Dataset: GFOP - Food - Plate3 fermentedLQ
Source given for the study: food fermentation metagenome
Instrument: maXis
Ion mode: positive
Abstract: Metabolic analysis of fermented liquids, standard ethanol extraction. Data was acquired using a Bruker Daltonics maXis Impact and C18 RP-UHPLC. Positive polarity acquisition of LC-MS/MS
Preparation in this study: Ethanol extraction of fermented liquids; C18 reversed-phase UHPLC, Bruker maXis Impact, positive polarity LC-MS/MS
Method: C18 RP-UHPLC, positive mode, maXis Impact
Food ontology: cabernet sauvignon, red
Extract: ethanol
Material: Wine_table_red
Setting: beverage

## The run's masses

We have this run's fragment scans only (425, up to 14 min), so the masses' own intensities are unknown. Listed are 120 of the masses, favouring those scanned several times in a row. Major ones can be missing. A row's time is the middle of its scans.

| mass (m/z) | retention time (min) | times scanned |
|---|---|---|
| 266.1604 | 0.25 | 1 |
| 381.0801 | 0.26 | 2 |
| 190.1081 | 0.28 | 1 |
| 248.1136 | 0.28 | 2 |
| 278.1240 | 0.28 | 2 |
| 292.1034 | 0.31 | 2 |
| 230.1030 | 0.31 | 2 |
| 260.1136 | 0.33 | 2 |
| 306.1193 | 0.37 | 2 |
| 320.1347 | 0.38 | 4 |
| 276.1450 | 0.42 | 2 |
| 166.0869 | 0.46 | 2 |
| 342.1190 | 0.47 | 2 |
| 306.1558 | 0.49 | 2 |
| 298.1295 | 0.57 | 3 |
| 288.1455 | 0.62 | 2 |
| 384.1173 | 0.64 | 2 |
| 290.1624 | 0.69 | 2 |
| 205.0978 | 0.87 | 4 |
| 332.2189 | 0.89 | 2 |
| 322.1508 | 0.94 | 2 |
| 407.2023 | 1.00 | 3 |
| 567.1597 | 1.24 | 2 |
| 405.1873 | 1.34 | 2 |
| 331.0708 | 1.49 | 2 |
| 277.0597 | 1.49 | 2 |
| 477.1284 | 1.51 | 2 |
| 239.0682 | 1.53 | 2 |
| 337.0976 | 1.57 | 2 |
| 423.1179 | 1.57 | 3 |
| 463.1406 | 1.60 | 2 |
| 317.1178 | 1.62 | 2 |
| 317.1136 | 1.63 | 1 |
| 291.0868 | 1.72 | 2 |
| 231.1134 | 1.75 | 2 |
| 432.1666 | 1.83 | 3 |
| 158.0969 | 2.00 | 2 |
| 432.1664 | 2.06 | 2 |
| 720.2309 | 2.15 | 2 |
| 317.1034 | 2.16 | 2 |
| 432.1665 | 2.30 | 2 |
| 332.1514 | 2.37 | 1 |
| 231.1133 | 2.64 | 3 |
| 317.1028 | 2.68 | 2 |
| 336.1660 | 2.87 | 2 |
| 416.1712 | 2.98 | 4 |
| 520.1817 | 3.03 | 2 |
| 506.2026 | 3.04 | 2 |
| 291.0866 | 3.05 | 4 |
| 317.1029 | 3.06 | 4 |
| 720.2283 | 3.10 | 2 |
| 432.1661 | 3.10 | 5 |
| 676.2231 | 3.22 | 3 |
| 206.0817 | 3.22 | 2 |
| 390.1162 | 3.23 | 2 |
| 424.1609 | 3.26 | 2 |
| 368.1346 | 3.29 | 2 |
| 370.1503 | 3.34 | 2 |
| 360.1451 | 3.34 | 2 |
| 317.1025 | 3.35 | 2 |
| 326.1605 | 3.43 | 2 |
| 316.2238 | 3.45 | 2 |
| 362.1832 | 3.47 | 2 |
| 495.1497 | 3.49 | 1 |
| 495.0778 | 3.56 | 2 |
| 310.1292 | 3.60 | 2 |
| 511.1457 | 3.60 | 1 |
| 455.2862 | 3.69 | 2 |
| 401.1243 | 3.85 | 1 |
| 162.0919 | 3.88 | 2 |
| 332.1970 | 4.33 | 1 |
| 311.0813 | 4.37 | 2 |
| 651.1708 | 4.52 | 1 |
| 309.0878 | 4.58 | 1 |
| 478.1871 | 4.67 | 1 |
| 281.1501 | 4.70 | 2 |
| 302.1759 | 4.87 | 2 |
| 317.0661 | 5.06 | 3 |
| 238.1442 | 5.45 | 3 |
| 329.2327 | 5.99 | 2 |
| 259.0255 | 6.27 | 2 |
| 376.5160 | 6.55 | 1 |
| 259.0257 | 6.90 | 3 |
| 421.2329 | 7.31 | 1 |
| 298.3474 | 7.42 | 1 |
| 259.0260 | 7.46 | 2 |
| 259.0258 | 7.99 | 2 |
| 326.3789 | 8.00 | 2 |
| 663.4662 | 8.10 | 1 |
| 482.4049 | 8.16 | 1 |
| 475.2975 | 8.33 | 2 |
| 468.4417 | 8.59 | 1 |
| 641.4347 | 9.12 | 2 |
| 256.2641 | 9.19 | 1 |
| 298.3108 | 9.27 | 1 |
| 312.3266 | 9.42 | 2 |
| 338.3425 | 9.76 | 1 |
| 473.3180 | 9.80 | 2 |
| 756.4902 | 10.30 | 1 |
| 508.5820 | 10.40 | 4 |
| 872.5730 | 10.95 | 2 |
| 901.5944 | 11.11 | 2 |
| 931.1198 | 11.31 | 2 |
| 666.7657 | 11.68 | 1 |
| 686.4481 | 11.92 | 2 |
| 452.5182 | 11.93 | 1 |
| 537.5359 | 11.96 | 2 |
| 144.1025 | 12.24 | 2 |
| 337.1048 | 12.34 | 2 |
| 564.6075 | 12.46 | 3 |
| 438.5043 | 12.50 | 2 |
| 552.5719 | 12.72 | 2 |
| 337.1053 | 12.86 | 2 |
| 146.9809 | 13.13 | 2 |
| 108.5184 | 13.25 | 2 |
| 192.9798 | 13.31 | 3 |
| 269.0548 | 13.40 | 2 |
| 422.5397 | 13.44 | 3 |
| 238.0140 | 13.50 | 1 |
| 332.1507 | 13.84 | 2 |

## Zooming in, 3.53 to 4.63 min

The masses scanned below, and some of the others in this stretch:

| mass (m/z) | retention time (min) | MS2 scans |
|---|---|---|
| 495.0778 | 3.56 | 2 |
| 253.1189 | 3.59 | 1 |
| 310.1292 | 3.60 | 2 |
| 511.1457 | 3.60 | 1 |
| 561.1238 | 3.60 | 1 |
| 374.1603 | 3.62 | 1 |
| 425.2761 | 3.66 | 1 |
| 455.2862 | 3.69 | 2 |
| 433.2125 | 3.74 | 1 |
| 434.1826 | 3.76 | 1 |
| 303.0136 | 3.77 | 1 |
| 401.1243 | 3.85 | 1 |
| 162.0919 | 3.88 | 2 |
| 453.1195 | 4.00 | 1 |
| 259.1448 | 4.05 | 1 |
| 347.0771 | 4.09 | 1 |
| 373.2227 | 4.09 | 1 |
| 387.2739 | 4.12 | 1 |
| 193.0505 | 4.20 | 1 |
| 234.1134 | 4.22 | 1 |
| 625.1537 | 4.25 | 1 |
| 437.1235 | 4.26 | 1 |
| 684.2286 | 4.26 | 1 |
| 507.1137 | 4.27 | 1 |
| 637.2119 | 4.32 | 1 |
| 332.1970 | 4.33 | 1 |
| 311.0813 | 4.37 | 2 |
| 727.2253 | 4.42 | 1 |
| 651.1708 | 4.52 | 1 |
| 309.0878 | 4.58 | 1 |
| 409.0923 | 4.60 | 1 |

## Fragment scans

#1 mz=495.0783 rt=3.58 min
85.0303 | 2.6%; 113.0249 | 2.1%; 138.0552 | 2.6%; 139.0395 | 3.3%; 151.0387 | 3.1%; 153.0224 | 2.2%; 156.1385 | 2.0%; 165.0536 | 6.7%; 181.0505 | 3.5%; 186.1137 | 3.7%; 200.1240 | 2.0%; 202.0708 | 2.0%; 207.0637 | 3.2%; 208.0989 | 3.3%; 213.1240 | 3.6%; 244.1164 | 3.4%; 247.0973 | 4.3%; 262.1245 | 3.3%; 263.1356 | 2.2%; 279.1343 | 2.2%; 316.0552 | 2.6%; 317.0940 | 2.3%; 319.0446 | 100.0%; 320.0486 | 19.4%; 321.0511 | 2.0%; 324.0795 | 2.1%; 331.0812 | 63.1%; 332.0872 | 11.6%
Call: [M+H]+ of C21H18O14; a weak lead is Myricetin 3-glucuronide, O=C(O)C1OC(Oc2c(-c3cc(O)c(O)c(O)c3)oc3cc(O)cc(O)c3c2=O)C(O)C(O)C1O or something close to it. Class: Flavonoids.
Possible structures for C21H18O14 [M+H]+ (probability): Myricetin 3-glucuronide, O=C(O)C1OC(Oc2c(-c3cc(O)c(O)c(O)c3)oc3cc(O)cc(O)c3c2=O)C(O)C(O)C1O (13%); none of these (87%)

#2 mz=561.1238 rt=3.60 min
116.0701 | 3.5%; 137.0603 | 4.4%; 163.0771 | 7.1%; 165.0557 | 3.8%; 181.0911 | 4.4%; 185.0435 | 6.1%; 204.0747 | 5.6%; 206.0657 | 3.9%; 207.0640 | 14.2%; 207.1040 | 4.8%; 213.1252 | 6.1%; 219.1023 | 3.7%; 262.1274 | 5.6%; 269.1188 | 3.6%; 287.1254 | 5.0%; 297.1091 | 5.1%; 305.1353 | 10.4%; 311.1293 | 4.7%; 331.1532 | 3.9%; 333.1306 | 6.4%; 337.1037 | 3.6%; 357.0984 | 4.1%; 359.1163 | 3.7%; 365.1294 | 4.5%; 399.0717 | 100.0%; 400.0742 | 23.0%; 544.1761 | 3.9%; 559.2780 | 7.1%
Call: Neutral losses: C6H10O5 to 399.0717. Ion formula probably C24H26NaO14+.

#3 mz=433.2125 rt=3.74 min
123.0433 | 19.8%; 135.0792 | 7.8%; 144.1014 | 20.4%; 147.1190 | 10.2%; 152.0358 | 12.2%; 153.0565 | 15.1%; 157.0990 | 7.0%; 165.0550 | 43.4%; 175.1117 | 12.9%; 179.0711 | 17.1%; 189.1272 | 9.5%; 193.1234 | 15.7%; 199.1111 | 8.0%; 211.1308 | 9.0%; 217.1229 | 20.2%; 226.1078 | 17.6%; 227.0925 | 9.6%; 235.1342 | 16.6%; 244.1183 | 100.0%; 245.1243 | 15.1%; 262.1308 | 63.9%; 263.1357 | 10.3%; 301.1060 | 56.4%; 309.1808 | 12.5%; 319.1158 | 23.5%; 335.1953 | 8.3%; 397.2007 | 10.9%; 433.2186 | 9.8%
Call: No formula scored well. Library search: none.

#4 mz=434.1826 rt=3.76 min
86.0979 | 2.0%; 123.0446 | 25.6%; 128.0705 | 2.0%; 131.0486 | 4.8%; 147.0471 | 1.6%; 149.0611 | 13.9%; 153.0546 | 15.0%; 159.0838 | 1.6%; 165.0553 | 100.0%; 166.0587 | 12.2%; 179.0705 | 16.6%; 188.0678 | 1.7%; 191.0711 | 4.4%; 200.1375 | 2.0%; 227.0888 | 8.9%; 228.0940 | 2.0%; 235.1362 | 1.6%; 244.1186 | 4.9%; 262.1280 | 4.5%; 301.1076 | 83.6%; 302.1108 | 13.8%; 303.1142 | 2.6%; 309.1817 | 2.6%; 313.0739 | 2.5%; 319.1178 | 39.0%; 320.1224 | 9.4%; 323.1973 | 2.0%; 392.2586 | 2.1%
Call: Ion formula probably C22H28NO8+.

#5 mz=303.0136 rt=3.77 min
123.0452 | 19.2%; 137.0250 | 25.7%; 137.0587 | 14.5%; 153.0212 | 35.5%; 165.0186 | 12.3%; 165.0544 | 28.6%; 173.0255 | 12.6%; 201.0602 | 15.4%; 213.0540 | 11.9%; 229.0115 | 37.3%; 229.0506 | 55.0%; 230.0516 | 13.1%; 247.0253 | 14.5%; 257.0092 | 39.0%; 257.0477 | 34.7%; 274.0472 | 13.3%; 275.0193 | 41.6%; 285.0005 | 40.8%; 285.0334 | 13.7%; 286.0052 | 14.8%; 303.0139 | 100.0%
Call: Neutral losses: CO to 275.0193, CH2O2 to 257.0092. The ion is C14H7O8+.

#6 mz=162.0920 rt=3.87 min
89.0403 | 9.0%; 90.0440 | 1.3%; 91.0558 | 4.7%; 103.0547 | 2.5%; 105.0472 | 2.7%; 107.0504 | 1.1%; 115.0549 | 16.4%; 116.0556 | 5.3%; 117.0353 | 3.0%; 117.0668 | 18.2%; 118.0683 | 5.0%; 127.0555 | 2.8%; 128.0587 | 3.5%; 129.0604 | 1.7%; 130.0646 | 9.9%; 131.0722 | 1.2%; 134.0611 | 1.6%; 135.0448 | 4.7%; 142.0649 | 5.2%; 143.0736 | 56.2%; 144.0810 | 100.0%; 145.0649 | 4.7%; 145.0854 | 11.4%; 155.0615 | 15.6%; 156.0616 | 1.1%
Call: Neutral losses: H2O to 144.0810. [M+H]+ of C10H11NO, probably Indole-3-ethanol, OCCc1c[nH]c2ccccc12. Class: Indoles and derivatives.
Possible structures for C10H11NO [M+H]+ (probability): Indole-3-ethanol, OCCc1c[nH]c2ccccc12 (76%); none of these (24%)

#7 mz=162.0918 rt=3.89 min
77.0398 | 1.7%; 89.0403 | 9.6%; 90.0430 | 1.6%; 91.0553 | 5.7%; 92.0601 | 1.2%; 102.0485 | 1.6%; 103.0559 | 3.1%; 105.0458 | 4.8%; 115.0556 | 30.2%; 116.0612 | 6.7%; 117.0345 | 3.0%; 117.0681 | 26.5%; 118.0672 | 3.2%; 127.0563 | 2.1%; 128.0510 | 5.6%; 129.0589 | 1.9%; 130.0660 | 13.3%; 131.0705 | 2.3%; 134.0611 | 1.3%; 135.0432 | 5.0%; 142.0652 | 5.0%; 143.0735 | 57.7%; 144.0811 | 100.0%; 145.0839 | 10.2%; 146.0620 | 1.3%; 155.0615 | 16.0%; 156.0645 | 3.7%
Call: Neutral losses: H2O to 144.0811, CH4O to 130.0660. [M+H]+ of C10H11NO, probably Indole-3-ethanol, OCCc1c[nH]c2ccccc12. Class: Indoles and derivatives.
Possible structures for C10H11NO [M+H]+ (probability): Indole-3-ethanol, OCCc1c[nH]c2ccccc12 (76%); none of these (24%)

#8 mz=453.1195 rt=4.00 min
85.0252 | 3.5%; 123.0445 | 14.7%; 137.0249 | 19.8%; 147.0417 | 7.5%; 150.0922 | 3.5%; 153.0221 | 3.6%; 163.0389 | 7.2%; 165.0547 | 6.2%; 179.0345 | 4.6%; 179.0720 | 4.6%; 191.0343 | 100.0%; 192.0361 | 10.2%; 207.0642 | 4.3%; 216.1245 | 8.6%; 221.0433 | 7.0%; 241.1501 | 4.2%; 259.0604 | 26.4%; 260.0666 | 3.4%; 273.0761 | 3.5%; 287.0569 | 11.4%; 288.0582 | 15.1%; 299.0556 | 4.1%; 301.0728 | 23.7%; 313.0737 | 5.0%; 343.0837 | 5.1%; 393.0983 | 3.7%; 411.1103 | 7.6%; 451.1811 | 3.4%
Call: [M+H]+ of C24H20O9; best candidate, uncertain: Cinchonain-Ib, O=C1CC(c2ccc(O)c(O)c2)c2c(cc(O)c3c2OC(c2ccc(O)c(O)c2)C(O)C3)O1. Class: Flavonoids.
Possible structures for C24H20O9 [M+H]+ (probability): Cinchonain-Ib, O=C1CC(c2ccc(O)c(O)c2)c2c(cc(O)c3c2OC(c2ccc(O)c(O)c2)C(O)C3)O1 (64%); cinchonain Id, O=C1CC(c2ccc(O)c(O)c2)c2c(O)cc3c(c2O1)CC(O)C(c1ccc(O)c(O)c1)O3 (5%); O=C1CC(c2ccc(O)c(O)c2)c2c(cc3c(c2O)CC(O)C(c2ccc(O)c(O)c2)O3)O1 (4%); none of these (27%)

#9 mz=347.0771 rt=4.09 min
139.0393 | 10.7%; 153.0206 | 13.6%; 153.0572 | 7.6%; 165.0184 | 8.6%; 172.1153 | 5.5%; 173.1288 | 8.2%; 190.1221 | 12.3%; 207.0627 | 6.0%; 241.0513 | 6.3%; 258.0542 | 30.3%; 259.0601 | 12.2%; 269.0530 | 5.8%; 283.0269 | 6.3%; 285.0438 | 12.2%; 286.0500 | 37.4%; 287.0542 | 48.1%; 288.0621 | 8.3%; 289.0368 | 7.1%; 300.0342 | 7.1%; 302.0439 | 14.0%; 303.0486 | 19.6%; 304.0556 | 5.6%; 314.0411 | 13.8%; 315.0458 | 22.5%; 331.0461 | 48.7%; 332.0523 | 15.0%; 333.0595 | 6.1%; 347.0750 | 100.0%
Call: Low-mass fragments fit 139.0393 C7H7O3+. No formula scored well. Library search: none.

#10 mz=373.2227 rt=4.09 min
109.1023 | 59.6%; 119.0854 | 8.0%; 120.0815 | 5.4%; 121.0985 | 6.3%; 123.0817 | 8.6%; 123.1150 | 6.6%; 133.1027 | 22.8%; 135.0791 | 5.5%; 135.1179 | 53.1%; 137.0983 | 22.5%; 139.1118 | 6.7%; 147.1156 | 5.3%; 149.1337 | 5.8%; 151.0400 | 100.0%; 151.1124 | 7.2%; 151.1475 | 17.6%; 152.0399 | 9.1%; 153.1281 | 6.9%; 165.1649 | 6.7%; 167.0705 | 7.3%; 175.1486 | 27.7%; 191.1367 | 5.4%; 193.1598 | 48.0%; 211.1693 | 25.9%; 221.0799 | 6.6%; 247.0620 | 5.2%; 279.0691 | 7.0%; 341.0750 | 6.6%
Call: Neutral losses: C6H10O5 to 211.1693, C6H12O6 to 193.1598. Assigned product ions: 151.0400 C8H7O3+, 109.1023 C8H13+. Likely formula C19H32O7 ([M+H]+, ion C19H33O7+).

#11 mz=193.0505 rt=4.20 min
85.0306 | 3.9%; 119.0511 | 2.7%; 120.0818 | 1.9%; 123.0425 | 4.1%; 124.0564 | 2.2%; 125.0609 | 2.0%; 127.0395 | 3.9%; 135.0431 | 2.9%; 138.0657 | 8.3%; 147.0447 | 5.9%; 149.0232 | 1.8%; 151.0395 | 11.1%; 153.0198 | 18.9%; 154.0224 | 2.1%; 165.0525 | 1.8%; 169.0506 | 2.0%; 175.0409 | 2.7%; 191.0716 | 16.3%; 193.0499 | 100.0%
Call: Neutral losses: H2O to 175.0409, C2H2O to 151.0395, CH2O2 to 147.0447, C2H2O3 to 119.0511. Low-mass fragments fit 127.0395 C6H7O3+. No formula scored well. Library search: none.

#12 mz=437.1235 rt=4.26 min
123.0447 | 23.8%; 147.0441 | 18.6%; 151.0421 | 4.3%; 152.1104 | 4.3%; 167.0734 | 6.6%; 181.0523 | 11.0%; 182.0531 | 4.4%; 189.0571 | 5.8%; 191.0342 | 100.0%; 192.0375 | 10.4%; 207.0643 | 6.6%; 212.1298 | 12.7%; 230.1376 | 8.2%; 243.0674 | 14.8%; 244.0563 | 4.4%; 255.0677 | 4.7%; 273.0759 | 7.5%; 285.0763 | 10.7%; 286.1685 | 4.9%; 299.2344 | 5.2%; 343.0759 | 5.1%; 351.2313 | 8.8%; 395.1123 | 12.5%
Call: Neutral losses: C2H2O to 395.1123. Likely formula C24H20O8 ([M+H]+, ion C24H21O8+). Class: Flavonoids. This scan alone may not settle the call.
Possible structures for C24H20O8 [M+H]+ (probability): O=C1CC(c2ccc(O)cc2)c2c(cc(O)c3c2OC(c2ccc(O)c(O)c2)C(O)C3)O1 (29%); O=C1CC(c2ccc(O)cc2)c2c(O)cc3c(c2O1)CC(O)C(c1ccc(O)c(O)c1)O3 (in silico) (8%); none of these (63%)

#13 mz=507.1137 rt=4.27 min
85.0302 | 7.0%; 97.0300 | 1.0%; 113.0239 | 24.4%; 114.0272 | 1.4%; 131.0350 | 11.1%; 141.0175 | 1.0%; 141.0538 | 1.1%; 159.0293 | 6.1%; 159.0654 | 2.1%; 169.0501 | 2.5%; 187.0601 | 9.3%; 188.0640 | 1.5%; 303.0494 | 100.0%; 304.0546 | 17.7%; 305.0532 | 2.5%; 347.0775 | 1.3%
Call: The ion is C23H23O13+.

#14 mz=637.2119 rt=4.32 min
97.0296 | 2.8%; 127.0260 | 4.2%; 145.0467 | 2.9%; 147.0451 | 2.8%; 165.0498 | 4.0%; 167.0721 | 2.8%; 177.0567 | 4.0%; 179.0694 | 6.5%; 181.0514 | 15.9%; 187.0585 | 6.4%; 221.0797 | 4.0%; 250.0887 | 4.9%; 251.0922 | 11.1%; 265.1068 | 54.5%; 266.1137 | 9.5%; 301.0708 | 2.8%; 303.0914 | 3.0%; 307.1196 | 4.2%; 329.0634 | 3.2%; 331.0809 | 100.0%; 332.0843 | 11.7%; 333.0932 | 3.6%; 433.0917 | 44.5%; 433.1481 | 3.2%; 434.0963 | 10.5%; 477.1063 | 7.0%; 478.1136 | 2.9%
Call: No formula scored well. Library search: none.

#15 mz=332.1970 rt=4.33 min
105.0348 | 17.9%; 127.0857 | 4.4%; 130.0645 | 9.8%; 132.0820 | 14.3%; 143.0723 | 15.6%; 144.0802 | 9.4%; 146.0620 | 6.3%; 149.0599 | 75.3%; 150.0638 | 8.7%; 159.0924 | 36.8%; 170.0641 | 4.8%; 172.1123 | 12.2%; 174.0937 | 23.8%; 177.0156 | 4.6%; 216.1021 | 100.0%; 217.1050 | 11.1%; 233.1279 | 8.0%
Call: Low-mass fragments fit 172.1123 C12H14N+, 159.0924 C10H11N2+. Possible markers: 159.0924 (tryptophan immonium). Ranked ion formulas (unconfirmed): C18H26N3O3+ 0.24. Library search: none.

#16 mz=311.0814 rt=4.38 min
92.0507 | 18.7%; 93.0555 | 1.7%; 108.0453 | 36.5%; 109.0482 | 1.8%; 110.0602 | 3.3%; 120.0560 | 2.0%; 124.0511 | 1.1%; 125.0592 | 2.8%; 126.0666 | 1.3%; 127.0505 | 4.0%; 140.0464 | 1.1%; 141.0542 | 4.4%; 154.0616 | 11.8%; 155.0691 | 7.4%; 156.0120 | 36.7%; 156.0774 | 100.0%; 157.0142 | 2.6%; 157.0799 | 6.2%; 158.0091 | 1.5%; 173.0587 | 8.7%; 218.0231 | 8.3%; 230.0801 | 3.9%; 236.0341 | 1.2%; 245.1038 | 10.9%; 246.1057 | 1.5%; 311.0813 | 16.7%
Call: Fragments: 156.0774 C6H10N3O2+, 156.0120 C6H6NO2S+, 108.0453 C6H6NO+. [M+H]+ of C12H14N4O4S, probably Sulfadimethoxine, COc1cc(NS(=O)(=O)c2ccc(N)cc2)nc(OC)n1. Class: Benzene and substituted derivatives.
Possible structures for C12H14N4O4S [M+H]+ (probability): Sulfadimethoxine, COc1cc(NS(=O)(=O)c2ccc(N)cc2)nc(OC)n1 (79%); sulphamoprine, COc1cc(OC)nc(NS(=O)(=O)c2ccc(N)cc2)n1 (9%); Sulfadoxine, COc1ncnc(NS(=O)(=O)c2ccc(N)cc2)c1OC (5%); none of these (7%)

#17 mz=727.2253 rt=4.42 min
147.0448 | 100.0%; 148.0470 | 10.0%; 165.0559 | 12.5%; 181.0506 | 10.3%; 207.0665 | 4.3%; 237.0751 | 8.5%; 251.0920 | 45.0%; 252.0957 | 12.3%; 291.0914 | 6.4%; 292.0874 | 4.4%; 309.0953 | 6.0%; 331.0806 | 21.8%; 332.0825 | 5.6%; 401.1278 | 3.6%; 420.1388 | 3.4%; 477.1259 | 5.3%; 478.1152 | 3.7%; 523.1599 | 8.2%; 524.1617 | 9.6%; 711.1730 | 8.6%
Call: Likely formula C36H38O16 ([M+H]+, ion C36H39O16+).

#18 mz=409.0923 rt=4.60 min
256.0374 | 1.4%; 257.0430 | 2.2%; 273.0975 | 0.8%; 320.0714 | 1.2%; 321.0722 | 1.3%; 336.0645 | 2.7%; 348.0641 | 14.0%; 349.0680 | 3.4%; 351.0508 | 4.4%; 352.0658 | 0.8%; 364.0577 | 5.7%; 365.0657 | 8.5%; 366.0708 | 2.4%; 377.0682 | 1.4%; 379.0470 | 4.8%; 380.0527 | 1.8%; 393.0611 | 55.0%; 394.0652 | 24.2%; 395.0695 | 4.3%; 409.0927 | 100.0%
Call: Likely formula C22H16O8 ([M+H]+, ion C22H17O8+).
Possible structures for C22H16O8 [M+H]+ (probability): COc1cc2oc3c(c2cc1OC)C(=O)c1oc2cc(OC)c(OC)cc2c1C3=O (15%); none of these (85%)

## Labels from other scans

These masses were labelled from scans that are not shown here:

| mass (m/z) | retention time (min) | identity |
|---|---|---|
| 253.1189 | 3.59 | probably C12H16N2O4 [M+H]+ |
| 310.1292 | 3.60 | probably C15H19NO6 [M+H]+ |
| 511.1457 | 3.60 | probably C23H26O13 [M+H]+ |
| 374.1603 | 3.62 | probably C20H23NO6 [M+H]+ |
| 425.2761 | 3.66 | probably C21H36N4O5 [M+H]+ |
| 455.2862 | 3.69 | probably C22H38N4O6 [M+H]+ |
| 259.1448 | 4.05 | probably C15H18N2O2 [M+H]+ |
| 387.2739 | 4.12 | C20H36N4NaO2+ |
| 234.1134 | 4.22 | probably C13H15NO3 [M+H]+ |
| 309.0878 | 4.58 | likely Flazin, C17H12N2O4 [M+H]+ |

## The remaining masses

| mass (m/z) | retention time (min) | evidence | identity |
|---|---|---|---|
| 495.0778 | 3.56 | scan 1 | tentatively Myricetin 3-glucuronide or an isomer, C21H18O14 [M+H]+ |
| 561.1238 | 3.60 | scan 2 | tentatively C24H26NaO14+ |
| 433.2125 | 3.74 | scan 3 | no label |
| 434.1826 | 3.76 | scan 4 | tentatively C22H28NO8+ |
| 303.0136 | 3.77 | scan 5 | probably C14H7O8+ |
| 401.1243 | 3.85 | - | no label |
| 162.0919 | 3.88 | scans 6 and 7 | likely Indole-3-ethanol, C10H11NO [M+H]+ |
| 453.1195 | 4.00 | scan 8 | tentatively Cinchonain-Ib, C24H20O9 [M+H]+ |
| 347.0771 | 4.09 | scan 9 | no label |
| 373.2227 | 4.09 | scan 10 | probably C19H32O7 [M+H]+ |
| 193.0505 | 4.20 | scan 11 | no label |
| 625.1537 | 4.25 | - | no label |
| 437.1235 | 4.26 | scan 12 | probably C24H20O8 [M+H]+ |
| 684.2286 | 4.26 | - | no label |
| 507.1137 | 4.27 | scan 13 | probably C23H23O13+ |
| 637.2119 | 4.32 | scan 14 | no label |
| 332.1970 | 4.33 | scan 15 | no label |
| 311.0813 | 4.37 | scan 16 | likely Sulfadimethoxine, C12H14N4O4S [M+H]+, often an added standard |
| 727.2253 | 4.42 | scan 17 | probably C36H38O16 [M+H]+ |
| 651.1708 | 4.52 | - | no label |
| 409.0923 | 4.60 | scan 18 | probably C22H16O8 [M+H]+ |